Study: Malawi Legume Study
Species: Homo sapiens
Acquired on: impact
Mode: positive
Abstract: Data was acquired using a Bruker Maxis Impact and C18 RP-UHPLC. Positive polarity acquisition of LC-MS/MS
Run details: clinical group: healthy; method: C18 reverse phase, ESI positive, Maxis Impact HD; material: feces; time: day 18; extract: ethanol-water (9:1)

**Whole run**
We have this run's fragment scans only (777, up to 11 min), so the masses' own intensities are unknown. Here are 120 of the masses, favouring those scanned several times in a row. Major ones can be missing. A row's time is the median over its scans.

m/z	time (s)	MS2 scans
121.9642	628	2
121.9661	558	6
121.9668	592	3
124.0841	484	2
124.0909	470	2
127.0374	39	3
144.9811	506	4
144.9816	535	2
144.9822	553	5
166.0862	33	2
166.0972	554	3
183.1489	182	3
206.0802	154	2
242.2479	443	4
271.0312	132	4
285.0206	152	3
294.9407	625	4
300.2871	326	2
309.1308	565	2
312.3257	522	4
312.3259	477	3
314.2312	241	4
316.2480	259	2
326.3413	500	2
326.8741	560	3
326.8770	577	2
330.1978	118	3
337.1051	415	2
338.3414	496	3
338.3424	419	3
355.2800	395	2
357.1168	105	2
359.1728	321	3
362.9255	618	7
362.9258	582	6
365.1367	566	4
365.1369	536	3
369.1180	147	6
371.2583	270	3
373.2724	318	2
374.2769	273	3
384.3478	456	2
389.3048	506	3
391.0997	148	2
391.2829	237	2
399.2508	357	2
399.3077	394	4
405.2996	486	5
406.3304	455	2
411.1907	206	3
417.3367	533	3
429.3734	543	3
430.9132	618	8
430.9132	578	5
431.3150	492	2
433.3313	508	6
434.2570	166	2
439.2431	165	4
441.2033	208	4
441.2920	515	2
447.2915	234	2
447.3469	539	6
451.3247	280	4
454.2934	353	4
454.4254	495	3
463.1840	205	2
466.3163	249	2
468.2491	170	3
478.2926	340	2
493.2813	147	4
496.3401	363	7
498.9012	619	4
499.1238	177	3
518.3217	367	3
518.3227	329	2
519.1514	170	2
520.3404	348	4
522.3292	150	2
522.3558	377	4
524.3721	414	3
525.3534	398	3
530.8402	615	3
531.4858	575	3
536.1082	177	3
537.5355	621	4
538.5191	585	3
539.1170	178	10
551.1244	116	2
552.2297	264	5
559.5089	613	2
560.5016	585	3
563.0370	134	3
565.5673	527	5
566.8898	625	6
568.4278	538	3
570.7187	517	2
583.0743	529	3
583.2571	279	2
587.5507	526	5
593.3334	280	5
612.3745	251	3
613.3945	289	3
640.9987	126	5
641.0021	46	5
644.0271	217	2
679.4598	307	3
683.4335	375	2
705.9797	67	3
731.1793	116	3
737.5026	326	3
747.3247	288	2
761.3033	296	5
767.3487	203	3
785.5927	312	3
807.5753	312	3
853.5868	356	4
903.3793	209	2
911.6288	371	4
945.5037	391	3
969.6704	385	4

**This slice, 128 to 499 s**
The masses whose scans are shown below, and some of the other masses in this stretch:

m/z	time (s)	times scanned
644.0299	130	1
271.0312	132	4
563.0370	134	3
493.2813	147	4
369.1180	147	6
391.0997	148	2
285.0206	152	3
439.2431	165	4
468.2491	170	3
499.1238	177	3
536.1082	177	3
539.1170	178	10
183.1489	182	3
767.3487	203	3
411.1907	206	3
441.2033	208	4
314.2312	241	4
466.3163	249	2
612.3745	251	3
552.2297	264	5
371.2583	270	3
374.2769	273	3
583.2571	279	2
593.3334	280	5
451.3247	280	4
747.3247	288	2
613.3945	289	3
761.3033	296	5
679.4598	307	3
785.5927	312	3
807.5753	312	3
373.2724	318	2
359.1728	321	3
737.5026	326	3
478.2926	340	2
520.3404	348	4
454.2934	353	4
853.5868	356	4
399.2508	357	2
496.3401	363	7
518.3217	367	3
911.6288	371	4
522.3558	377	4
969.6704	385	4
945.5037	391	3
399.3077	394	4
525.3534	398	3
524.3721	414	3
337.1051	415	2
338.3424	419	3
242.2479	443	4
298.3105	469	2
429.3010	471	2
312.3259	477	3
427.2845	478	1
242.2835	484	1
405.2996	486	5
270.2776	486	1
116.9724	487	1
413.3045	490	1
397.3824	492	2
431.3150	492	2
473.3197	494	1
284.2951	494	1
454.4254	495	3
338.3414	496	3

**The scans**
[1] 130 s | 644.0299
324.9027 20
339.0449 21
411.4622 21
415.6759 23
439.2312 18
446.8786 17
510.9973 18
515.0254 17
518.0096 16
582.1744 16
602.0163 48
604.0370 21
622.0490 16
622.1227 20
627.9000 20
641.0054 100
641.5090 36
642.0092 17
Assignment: Mass differences fit C2H2O to 602.0163. No confident formula. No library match.

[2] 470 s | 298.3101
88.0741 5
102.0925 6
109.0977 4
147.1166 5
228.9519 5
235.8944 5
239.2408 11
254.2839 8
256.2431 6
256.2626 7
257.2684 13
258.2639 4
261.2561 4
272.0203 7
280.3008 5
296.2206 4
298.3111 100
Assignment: C19H40NO+; most likely C19H39NO as [M+H]+. No structure assigned.

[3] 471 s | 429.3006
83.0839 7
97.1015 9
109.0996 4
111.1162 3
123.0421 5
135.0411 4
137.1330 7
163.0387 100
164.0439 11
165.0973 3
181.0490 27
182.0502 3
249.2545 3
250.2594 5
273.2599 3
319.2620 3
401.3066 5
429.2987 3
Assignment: Tentative composition C27H41O4+. This scan alone may not settle the call.
Annotated peaks:
  m/z 97.1015 C7H13+
  m/z 137.1330 C10H17+
  m/z 163.0387 C9H7O3+
  m/z 181.0490 C9H9O4+
  m/z 401.3066 C26H41O3+
  m/z 429.2987 precursor

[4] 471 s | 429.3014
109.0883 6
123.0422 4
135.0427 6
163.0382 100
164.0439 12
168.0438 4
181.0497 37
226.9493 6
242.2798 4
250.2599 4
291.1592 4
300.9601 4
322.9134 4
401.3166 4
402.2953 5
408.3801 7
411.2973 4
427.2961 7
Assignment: Tentative composition C27H41O4+.
Annotated peaks:
  m/z 163.0382 C9H7O3+
  m/z 181.0497 C9H9O4+

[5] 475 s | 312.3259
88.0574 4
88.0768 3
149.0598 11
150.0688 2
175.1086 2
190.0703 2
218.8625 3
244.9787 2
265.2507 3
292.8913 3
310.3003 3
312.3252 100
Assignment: Tentative composition C20H42NO+. This scan alone may not settle the call.

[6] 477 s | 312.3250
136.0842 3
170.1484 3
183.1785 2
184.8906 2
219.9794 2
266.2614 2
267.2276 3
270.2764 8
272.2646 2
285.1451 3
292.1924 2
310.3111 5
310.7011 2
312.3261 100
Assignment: Tentative composition C20H42NO+. This scan alone may not settle the call.

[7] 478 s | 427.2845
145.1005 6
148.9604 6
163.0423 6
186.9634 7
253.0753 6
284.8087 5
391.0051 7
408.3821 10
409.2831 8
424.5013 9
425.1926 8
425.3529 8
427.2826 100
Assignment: Tentative composition C25H40NaO4+. This ion alone may not settle the call.

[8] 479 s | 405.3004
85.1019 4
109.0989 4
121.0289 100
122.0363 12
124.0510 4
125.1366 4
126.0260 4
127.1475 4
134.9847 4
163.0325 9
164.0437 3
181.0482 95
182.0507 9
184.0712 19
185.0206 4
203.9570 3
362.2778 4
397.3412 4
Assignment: Tentative composition C25H41O4+. This scan alone may not settle the call.
Ranked candidates for C25H40O4 [M+H]+:
  0.12 hexadecyl 3-(3,4-dihydroxyphenyl)prop-2-enoate, CCCCCCCCCCCCCCCCOC(=O)C=Cc1ccc(O)c(O)c1
  0.05 bis(2-methylheptan-3-yl) 4-methylbenzene-1,2-dicarboxylate, CCCCC(OC(=O)c1ccc(C)cc1C(=O)OC(CCCC)C(C)C)C(C)C
  0.03 3-(3,4-dioctoxyphenyl)prop-2-enoic acid, CCCCCCCCOc1ccc(C=CC(=O)O)cc1OCCCCCCCC
  0.80 not listed
Annotated peaks:
  m/z 121.0289 C7H5O2+
  m/z 127.1475 C9H19+
  m/z 181.0482 C9H9O4+

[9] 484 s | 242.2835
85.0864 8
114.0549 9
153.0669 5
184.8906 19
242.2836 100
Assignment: Tentative composition C16H36N+.

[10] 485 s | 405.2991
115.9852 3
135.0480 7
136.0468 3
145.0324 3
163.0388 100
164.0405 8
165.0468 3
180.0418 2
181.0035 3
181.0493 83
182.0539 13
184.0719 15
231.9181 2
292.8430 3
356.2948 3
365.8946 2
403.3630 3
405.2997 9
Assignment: Tentative composition C25H41O4+. This scan alone may not settle the call.
Ranked candidates for C25H40O4 [M+H]+:
  0.10 hexadecyl 3-(3,4-dihydroxyphenyl)prop-2-enoate, CCCCCCCCCCCCCCCCOC(=O)C=Cc1ccc(O)c(O)c1
  0.03 bis(2-methylheptan-3-yl) 4-methylbenzene-1,2-dicarboxylate, CCCCC(OC(=O)c1ccc(C)cc1C(=O)OC(CCCC)C(C)C)C(C)C
  0.87 not listed
Annotated peaks:
  m/z 163.0388 C9H7O3+
  m/z 181.0493 C9H9O4+
  m/z 405.2997 precursor

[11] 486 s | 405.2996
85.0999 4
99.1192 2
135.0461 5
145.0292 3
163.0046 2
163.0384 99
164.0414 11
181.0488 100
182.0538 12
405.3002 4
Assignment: C25H41O4+; most likely C25H40O4 as [M+H]+. No structure assigned. This scan alone may not settle the call.
Ranked candidates for C25H40O4 [M+H]+:
  0.14 hexadecyl 3-(3,4-dihydroxyphenyl)prop-2-enoate, CCCCCCCCCCCCCCCCOC(=O)C=Cc1ccc(O)c(O)c1
  0.06 bis(2-methylheptan-3-yl) 4-methylbenzene-1,2-dicarboxylate, CCCCC(OC(=O)c1ccc(C)cc1C(=O)OC(CCCC)C(C)C)C(C)C
  0.03 3-(3,4-dioctoxyphenyl)prop-2-enoic acid, CCCCCCCCOc1ccc(C=CC(=O)O)cc1OCCCCCCCC
  0.77 not listed
Annotated peaks:
  m/z 163.0384 C9H7O3+
  m/z 181.0488 C9H9O4+
  m/z 405.3002 precursor

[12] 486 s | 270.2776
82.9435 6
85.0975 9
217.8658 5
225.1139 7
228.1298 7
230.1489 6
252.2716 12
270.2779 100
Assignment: Tentative composition C17H36NO+. This scan alone may not settle the call.

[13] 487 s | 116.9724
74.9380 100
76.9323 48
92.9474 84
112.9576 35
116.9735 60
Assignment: Reads as inorganic or metal-containing ion.

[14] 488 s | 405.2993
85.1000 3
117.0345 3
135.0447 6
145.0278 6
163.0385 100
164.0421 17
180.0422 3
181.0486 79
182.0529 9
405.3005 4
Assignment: [M+H]+ of C25H40O4; a weak lead is hexadecyl 3-(3,4-dihydroxyphenyl)prop-2-enoate, CCCCCCCCCCCCCCCCOC(=O)C=Cc1ccc(O)c(O)c1 or something close to it.
Annotated peaks:
  m/z 135.0447 C8H7O2+
  m/z 145.0278 C9H5O2+
  m/z 163.0385 C9H7O3+
  m/z 181.0486 C9H9O4+
  m/z 405.3005 precursor

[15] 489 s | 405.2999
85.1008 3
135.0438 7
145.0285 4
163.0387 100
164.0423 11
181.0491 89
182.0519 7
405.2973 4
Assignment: [M+H]+ of C25H40O4; a weak lead is hexadecyl 3-(3,4-dihydroxyphenyl)prop-2-enoate, CCCCCCCCCCCCCCCCOC(=O)C=Cc1ccc(O)c(O)c1 or something close to it.
Annotated peaks:
  m/z 135.0438 C8H7O2+
  m/z 145.0285 C9H5O2+
  m/z 163.0387 C9H7O3+
  m/z 181.0491 C9H9O4+
  m/z 405.2973 precursor

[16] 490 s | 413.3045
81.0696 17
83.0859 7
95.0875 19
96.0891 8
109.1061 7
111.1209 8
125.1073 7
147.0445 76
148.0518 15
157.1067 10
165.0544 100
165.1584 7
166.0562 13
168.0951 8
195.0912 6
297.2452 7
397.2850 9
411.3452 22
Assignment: Tentative composition C27H41O3+.
Annotated peaks:
  m/z 81.0696 C6H9+
  m/z 83.0859 C6H11+
  m/z 147.0445 C9H7O2+
  m/z 165.0544 C9H9O3+

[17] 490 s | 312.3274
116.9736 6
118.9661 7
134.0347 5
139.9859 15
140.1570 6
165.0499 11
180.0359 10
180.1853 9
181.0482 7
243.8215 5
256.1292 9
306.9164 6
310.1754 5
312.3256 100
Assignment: Tentative composition C20H42NO+. This scan alone may not settle the call.

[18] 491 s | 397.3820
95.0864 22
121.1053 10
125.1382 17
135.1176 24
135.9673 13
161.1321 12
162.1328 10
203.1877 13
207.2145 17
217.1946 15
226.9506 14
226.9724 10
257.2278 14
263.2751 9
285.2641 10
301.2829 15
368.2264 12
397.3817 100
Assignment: Composition C29H49+; not identified further. This scan alone may not settle the call.

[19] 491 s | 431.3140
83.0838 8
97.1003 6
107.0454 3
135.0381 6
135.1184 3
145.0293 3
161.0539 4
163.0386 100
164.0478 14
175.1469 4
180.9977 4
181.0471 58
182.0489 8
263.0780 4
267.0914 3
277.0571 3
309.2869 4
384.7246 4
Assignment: [M+H]+ of C27H42O4; a weak lead is CCCCCCCCC=CCCCCCCCCOC(=O)C=Cc1ccc(O)c(O)c1 or something close to it.
Annotated peaks:
  m/z 97.1003 C7H13+
  m/z 163.0386 C9H7O3+

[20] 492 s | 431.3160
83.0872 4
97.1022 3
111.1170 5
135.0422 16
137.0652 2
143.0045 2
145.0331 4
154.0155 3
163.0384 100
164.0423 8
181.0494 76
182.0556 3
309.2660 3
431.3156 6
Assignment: [M+H]+ of C27H42O4; a weak lead is CCCCCCCCC=CCCCCCCCCOC(=O)C=Cc1ccc(O)c(O)c1 or something close to it.
Annotated peaks:
  m/z 111.1170 C8H15+
  m/z 163.0384 C9H7O3+
  m/z 181.0494 C9H9O4+
  m/z 431.3156 precursor

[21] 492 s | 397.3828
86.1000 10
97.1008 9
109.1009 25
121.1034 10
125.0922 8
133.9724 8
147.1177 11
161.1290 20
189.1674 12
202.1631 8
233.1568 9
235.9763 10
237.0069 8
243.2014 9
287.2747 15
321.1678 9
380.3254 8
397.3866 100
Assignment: Tentative composition C29H49+.

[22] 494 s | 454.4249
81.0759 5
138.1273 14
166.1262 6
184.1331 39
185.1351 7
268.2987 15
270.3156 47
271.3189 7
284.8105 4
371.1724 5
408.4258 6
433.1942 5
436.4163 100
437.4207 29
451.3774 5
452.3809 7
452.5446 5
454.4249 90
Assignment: [M+H]+ of C28H55NO3; a weak lead is 10-(octadecylamino)-10-oxodecanoic acid, CCCCCCCCCCCCCCCCCCNC(=O)CCCCCCCCC(=O)O or something close to it.
Annotated peaks:
  m/z 138.1273 C9H16N+
  m/z 184.1331 C10H18NO2+
  m/z 268.2987 C18H38N+
  m/z 270.3156 C18H40N+
  m/z 436.4163 C28H54NO2+
  m/z 454.4249 precursor

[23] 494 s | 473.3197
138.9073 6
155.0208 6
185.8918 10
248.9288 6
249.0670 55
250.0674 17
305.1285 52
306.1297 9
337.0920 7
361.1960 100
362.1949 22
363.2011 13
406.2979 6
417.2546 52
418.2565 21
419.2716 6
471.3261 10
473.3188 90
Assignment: Tentative composition C29H46O3P+. This scan alone may not settle the call.

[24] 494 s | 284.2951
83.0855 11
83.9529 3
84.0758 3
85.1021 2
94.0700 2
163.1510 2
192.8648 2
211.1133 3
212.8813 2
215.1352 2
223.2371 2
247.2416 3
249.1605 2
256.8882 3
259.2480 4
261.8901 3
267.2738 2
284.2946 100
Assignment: Composition C18H38NO+; not identified further.

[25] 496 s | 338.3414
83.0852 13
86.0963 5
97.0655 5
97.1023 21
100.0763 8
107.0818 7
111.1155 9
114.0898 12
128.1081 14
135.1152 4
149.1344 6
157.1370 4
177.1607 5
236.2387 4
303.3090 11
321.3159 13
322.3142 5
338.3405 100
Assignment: Composition C22H44NO+; not identified further.

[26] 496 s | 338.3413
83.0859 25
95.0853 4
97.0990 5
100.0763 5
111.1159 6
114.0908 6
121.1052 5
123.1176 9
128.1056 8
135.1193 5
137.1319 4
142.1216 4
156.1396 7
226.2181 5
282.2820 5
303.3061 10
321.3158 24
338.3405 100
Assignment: A weak lead: FA 22:1 amide, C22H43NO, [M+H]+.
Annotated peaks:
  m/z 83.0859 C6H11+
  m/z 95.0853 C7H11+
  m/z 100.0763 C5H10NO+
  m/z 111.1159 C8H15+
  m/z 114.0908 C6H12NO+
  m/z 123.1176 C9H15+
  m/z 137.1319 C10H17+
  m/z 142.1216 C8H16NO+
  m/z 156.1396 C9H18NO+
  m/z 226.2181 C14H28NO+
  m/z 303.3061 C22H39+
  m/z 321.3158 C22H41O+
  m/z 338.3405 precursor

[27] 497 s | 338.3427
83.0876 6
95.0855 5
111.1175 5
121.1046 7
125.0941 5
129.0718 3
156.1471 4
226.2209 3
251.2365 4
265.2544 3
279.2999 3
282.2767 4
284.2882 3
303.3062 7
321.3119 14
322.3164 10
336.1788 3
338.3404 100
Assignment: Composition C22H44NO+; not identified further.

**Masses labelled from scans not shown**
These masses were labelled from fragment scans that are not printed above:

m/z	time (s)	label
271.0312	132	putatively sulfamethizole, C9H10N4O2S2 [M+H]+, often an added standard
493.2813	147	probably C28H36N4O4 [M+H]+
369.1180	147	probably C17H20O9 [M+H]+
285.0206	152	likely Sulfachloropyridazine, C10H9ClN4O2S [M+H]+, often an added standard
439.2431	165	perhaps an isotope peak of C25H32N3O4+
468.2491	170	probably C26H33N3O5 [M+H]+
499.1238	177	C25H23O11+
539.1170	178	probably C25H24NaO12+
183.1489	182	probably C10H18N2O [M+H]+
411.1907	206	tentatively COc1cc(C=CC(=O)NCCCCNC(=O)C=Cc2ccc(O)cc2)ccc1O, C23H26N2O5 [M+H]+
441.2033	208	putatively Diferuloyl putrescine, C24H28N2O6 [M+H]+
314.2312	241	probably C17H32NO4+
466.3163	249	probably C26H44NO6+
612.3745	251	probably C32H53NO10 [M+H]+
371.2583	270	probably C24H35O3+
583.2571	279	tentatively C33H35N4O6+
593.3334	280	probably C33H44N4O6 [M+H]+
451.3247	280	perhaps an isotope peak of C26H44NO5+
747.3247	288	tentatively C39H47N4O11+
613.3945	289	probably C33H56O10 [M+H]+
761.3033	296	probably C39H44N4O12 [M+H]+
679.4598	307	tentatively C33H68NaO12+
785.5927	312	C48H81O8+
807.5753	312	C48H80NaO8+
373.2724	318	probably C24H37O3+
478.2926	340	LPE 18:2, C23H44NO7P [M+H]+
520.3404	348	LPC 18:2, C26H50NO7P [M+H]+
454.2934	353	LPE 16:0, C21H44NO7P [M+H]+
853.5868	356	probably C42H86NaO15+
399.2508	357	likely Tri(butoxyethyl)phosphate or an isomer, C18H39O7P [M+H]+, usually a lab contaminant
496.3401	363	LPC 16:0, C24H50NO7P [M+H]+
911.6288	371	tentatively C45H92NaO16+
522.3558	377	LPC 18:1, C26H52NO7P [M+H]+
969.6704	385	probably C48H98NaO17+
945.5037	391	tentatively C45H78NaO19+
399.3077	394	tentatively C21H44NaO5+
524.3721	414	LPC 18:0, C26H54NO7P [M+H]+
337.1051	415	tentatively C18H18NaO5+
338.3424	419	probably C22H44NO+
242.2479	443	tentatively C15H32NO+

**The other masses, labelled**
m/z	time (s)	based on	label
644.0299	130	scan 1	no label
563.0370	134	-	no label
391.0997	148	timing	probably [M+Na]+ of the molecule that gives 369.1180 (C17H20O9)
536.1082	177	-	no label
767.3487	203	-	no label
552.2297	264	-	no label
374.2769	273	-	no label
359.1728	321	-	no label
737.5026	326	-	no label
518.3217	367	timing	probably [M+Na]+ of the molecule that gives 496.3401 (LPC 16:0)
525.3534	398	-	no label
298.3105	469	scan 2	probably C19H39NO [M+H]+
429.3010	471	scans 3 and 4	tentatively C27H41O4+
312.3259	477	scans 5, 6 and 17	tentatively C20H42NO+
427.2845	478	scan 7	tentatively C25H40NaO4+
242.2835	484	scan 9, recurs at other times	tentatively C16H36N+ (perhaps background, or a peak's tail)
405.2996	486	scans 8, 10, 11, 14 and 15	tentatively hexadecyl 3-(3,4-dihydroxyphenyl)prop-2-enoate or an isomer, C25H40O4 [M+H]+
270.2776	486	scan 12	tentatively C17H36NO+
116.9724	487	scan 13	probably an inorganic or metal-containing ion
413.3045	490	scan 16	tentatively C27H41O3+
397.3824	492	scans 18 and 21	probably C29H49+
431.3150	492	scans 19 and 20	tentatively CCCCCCCCC=CCCCCCCCCOC(=O)C=Cc1ccc(O)c(O)c1 or an isomer, C27H42O4 [M+H]+
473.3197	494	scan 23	tentatively C29H46O3P+
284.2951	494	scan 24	probably C18H38NO+
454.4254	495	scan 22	tentatively 10-(octadecylamino)-10-oxodecanoic acid or an isomer, C28H55NO3 [M+H]+, usually a lab contaminant
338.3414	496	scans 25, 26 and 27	tentatively FA 22:1 amide, C22H43NO [M+H]+, usually a lab contaminant

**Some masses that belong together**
- At 147 s, 2 masses probably come from one molecule, C17H20O9: 369.1180 [M+H]+ and 391.0997 [M+Na]+.
- At 363 s, 2 masses probably come from one molecule, LPC 16:0 (C24H50NO7P): 496.3401 [M+H]+ and 518.3217 [M+Na]+.